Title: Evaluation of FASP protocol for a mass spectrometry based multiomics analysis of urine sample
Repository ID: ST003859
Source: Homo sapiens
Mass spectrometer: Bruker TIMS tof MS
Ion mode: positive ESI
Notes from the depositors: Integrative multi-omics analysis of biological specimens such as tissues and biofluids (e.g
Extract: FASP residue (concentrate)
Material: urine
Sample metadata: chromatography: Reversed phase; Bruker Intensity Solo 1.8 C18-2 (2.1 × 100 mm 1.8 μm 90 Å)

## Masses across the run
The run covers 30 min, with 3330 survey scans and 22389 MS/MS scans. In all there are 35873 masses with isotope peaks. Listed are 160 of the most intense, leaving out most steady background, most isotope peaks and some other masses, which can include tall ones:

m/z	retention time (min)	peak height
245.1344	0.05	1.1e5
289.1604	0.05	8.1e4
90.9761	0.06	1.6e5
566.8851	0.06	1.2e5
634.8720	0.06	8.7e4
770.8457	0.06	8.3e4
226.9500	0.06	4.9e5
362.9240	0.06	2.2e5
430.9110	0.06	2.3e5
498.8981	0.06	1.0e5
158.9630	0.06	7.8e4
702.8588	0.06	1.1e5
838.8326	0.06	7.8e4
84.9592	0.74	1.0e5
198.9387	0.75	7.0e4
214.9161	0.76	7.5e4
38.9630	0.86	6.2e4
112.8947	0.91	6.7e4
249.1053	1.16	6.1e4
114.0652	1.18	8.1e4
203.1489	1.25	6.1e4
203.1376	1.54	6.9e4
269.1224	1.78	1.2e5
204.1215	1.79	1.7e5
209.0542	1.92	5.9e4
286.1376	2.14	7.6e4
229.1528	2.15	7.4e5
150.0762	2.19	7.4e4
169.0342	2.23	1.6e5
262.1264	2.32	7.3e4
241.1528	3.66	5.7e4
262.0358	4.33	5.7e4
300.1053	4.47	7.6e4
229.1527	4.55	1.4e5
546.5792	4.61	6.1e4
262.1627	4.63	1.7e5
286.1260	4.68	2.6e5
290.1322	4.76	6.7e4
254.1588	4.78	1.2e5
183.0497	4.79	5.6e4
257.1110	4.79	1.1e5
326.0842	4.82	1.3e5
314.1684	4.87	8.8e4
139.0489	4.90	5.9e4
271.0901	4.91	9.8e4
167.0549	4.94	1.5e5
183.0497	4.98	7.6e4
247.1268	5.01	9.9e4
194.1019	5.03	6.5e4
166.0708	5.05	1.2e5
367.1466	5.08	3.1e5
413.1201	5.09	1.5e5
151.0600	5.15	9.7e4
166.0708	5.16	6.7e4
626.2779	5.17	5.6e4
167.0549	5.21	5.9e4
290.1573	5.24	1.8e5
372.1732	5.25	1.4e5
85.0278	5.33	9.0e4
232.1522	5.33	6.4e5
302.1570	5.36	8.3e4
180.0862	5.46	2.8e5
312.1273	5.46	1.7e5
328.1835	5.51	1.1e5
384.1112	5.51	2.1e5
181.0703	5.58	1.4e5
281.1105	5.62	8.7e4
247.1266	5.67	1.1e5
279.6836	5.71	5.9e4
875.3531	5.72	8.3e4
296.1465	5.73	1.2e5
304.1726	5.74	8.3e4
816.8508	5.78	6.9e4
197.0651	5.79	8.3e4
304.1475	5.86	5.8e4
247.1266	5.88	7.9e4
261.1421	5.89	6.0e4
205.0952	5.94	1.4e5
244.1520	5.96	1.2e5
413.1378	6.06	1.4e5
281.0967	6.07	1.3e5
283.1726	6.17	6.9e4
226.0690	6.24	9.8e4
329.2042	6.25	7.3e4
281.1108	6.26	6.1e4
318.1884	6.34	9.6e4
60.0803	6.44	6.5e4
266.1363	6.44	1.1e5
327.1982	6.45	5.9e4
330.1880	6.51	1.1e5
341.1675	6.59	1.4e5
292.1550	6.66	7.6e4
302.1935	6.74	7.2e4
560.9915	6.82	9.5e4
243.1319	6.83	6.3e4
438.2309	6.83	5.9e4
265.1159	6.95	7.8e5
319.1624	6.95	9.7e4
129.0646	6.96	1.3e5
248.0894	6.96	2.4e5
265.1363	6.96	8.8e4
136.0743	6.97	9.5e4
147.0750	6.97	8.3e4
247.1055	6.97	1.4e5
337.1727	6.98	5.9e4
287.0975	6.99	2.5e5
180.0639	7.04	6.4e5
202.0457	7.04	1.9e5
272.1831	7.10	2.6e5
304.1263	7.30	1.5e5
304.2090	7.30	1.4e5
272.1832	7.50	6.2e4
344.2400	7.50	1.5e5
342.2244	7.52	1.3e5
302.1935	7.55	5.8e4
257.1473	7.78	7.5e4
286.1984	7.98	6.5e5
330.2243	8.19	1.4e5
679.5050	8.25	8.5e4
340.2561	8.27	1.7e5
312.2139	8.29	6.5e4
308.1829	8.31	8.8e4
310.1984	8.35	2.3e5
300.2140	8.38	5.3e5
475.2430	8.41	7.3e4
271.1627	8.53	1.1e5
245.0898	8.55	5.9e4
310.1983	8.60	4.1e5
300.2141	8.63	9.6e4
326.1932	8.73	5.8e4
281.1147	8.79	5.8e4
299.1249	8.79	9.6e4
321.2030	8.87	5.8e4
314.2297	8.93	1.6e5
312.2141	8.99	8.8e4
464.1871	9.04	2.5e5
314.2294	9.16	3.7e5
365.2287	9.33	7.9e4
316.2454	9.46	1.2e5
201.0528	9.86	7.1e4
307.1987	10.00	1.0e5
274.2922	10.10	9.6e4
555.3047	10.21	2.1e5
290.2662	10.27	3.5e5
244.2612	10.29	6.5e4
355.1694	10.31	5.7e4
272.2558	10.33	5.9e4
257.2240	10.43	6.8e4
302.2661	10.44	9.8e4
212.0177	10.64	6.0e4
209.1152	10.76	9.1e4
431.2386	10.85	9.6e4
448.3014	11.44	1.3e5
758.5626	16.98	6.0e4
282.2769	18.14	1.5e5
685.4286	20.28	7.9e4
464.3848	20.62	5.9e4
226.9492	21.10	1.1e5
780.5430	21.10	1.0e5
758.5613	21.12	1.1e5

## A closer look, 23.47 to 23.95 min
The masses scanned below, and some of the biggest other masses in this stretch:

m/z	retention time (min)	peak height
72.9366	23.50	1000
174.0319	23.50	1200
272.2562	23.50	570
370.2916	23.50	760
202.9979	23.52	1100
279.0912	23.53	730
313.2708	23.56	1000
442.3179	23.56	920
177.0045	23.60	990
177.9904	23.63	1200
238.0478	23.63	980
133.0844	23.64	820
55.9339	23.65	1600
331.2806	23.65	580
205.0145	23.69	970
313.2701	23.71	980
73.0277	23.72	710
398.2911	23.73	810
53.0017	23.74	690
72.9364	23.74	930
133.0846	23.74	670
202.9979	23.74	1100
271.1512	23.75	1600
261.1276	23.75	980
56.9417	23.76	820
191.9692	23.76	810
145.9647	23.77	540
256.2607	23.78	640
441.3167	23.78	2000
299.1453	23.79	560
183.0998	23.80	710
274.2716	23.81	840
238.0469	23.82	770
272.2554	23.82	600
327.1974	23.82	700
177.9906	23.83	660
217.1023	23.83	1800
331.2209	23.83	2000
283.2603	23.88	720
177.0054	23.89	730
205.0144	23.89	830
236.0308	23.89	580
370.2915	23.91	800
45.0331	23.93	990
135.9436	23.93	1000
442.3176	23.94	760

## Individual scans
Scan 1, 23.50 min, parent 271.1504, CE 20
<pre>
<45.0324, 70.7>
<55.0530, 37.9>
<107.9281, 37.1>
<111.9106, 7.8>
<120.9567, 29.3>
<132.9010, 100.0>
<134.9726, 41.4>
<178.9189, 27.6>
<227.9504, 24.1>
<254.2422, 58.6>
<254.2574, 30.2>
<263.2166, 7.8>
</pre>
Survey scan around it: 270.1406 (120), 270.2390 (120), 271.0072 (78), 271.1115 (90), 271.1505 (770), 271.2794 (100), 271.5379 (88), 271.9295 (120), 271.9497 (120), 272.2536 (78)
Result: Ion formula probably C14H23O5+. May be an in-source fragment. Some main peaks are unassigned, so the spectrum may be mixed. The spectrum may be mixed.

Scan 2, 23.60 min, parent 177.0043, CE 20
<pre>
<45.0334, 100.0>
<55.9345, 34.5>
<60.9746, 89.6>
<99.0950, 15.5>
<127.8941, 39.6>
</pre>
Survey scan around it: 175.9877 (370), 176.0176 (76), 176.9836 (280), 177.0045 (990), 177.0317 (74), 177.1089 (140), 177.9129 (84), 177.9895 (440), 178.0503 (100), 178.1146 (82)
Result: Reads as inorganic or metal-containing ion.

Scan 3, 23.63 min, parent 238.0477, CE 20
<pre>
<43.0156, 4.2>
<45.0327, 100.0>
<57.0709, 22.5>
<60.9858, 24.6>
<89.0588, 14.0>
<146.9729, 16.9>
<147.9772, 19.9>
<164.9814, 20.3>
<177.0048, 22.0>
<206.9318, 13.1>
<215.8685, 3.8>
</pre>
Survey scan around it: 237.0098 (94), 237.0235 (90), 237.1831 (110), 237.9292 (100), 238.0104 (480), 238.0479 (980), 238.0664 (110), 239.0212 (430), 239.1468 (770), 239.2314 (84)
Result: Small ions: 89.0588 C4H9O2+, 45.0327 C2H5O+. Tentative formulas, best first: C14H8NO3+, score 0.09.

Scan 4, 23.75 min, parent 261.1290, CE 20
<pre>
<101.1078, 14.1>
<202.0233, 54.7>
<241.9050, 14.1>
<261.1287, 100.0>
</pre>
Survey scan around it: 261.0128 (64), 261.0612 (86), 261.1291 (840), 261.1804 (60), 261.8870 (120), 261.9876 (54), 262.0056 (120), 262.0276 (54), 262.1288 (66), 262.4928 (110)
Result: Ion formula probably C10H22NaO6+. Another ion of the same compound would help confirm this.

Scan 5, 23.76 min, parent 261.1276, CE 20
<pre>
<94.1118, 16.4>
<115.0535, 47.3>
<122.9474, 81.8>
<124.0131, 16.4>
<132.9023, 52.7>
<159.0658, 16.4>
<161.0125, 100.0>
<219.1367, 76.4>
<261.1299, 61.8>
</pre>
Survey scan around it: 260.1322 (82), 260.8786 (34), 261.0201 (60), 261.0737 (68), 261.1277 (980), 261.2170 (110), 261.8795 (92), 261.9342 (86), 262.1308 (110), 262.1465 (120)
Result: Ion formula probably C10H22NaO6+. Another ion of the same compound would help confirm this. Some main peaks are unassigned, so the spectrum may be mixed.

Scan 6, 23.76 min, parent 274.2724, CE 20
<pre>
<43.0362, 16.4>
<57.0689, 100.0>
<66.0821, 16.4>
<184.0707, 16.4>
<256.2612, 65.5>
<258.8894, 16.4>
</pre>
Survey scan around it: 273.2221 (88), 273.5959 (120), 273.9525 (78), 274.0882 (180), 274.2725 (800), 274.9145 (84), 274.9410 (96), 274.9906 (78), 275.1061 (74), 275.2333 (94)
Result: Tentative formulas, best first: C16H36NO2+, score 0.69. The first would be C16H35NO2 as [M+H]+. If C16H36NO2+: assigned ions: 256.2612 C16H34NO+, 57.0689 C4H9+.

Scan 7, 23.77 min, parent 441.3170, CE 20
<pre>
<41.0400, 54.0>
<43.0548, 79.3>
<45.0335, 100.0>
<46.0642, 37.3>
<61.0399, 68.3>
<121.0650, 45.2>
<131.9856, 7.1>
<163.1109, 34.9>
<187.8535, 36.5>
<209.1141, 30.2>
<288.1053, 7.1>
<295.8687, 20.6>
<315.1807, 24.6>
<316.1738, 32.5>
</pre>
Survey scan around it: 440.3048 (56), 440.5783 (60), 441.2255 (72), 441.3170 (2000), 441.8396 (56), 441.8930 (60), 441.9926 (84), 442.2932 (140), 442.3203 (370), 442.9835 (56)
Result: Small ions: 163.1109 C11H15O+, 45.0335 C2H5O+.

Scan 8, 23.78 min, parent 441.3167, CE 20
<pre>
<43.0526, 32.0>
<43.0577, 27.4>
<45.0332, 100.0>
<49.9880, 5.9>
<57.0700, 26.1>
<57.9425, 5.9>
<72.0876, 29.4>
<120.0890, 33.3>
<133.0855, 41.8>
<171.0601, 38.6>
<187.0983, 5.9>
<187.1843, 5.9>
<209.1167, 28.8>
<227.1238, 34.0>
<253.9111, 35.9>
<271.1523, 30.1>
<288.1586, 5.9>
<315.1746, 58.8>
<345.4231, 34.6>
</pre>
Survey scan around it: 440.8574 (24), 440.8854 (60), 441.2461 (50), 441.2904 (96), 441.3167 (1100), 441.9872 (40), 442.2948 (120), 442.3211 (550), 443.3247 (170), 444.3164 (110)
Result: Small ions: 133.0855 C6H13O3+, 45.0332 C2H5O+. Commonly read as 133.0855 (polyethylene glycol unit), though other structures fit.

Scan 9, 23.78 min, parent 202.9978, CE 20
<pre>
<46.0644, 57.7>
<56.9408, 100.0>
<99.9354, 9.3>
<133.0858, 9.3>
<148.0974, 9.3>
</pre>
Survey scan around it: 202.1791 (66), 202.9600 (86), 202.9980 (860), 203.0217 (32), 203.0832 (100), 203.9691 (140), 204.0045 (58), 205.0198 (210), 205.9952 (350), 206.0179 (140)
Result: Reads as inorganic or metal-containing ion. This scan alone may not settle the call.

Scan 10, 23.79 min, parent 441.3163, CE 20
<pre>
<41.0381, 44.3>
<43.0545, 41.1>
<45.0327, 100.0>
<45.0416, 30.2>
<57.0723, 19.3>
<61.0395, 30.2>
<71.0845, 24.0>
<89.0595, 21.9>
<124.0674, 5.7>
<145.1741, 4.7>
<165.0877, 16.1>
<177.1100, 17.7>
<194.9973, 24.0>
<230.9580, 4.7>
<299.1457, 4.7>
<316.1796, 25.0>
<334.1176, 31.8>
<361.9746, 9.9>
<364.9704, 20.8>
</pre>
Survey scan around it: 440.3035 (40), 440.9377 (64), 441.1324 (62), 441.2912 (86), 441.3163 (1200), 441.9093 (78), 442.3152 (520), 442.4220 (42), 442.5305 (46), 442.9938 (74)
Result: Small ions: 89.0595 C4H9O2+, 71.0845 C5H11+, 45.0327 C2H5O+, 41.0381 C3H5+. Commonly read as 89.0595 (polyethylene glycol unit), though other structures fit.

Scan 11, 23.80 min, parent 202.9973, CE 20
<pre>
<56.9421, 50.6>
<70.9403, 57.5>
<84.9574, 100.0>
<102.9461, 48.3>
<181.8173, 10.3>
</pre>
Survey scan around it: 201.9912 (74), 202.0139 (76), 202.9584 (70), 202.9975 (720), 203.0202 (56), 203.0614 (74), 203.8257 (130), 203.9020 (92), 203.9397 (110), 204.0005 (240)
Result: Reads as inorganic or metal-containing ion.

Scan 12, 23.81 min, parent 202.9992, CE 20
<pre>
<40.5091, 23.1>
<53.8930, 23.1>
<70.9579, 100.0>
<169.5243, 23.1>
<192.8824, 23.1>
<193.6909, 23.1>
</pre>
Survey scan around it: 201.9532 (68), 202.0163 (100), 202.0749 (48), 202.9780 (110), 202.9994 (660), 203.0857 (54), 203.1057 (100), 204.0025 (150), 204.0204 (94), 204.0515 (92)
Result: Reads as inorganic or metal-containing ion. This scan alone may not settle the call.

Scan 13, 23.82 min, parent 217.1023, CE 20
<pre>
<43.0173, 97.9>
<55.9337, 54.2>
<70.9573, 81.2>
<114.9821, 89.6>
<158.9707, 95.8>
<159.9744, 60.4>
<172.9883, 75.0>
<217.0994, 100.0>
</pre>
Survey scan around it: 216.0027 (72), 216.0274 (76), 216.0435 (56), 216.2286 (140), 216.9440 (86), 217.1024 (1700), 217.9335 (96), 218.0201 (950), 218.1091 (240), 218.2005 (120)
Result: Reads as inorganic or metal-containing ion. This scan alone may not settle the call.

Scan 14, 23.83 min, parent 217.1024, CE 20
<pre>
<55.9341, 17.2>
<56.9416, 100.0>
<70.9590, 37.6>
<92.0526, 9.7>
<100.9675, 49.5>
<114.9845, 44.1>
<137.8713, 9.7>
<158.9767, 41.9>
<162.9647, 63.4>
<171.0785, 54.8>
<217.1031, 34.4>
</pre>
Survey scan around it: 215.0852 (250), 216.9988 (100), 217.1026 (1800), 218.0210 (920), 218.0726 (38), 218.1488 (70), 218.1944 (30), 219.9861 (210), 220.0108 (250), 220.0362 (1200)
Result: Reads as inorganic or metal-containing ion. This scan alone may not settle the call.

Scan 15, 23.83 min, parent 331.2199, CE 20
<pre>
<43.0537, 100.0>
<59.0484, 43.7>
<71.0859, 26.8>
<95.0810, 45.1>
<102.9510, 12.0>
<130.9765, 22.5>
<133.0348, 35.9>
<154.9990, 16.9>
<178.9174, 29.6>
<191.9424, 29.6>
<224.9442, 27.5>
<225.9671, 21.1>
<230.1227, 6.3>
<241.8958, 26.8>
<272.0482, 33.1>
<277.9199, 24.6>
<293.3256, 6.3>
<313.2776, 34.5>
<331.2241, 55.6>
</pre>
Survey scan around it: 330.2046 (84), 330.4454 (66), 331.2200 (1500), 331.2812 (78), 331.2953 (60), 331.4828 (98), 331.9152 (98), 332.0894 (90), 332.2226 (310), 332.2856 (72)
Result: Small ions: 59.0484 C3H7O+, 43.0537 C3H7+.

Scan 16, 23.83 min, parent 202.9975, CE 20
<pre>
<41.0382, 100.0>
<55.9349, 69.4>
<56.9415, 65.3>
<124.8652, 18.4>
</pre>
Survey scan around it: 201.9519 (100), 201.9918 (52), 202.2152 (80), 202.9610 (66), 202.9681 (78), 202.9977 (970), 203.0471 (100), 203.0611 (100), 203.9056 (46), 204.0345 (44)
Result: Reads as inorganic or metal-containing ion.

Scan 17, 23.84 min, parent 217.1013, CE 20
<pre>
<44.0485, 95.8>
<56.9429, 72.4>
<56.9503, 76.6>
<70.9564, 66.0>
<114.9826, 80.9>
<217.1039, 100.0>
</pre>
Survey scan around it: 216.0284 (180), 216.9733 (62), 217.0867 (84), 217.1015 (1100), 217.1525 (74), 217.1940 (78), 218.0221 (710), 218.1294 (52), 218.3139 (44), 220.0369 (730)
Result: Reads as inorganic or metal-containing ion. This scan alone may not settle the call.

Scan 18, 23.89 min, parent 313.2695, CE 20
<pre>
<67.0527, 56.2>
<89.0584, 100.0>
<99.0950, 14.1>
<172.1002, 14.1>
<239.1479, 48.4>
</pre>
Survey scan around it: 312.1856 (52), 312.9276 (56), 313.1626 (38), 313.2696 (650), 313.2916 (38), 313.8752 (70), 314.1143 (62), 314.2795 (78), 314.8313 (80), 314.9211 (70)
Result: Ion formula probably C19H37O3+. This scan alone may not settle the call.

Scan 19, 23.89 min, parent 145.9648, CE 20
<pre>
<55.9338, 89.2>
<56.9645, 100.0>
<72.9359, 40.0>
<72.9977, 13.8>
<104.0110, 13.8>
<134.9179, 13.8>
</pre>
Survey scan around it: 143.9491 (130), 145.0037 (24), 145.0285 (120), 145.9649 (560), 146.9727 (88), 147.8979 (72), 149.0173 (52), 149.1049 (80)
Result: Reads as inorganic or metal-containing ion.

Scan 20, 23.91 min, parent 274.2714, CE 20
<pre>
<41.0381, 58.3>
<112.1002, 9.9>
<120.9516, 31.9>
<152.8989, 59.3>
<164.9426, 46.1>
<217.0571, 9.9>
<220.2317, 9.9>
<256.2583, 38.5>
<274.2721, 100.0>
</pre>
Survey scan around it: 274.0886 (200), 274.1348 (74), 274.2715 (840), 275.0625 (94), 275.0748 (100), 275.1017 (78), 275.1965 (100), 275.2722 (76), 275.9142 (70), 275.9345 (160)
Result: Composition C16H36NO2+; not identified further. Another ion of the same compound would help confirm this.

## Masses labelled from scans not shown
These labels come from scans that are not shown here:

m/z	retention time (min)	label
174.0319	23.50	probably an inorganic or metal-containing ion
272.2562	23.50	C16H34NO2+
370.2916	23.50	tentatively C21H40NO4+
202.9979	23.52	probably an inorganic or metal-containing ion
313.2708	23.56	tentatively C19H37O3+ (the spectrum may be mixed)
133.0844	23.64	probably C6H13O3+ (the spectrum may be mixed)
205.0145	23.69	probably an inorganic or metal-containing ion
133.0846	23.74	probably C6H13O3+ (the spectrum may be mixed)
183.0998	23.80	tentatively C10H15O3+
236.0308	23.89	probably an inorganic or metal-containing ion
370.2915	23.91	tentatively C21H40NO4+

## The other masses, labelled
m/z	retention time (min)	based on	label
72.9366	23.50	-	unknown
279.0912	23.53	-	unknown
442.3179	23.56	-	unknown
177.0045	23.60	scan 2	probably an inorganic or metal-containing ion
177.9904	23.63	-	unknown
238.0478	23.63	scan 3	unknown
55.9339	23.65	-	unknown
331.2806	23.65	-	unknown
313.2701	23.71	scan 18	tentatively C19H37O3+
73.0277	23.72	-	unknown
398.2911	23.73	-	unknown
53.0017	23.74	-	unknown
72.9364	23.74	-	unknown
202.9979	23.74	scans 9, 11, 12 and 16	probably an inorganic or metal-containing ion
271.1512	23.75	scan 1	tentatively C14H23O5+ (the spectrum may be mixed)
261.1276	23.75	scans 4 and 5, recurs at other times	tentatively C10H22NaO6+ (perhaps background, or a peak's tail)
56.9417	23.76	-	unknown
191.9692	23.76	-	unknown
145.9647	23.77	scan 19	probably an inorganic or metal-containing ion
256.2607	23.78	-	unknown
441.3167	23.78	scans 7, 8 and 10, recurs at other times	unknown (perhaps background, or a peak's tail)
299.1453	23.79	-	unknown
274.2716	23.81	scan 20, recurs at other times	probably C16H36NO2+ (perhaps background, or a peak's tail)
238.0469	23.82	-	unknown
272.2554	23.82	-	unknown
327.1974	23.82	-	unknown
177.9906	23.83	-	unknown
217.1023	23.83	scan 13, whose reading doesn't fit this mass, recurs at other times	unknown (perhaps background, or a peak's tail)
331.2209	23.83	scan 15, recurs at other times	unknown (perhaps background, or a peak's tail)
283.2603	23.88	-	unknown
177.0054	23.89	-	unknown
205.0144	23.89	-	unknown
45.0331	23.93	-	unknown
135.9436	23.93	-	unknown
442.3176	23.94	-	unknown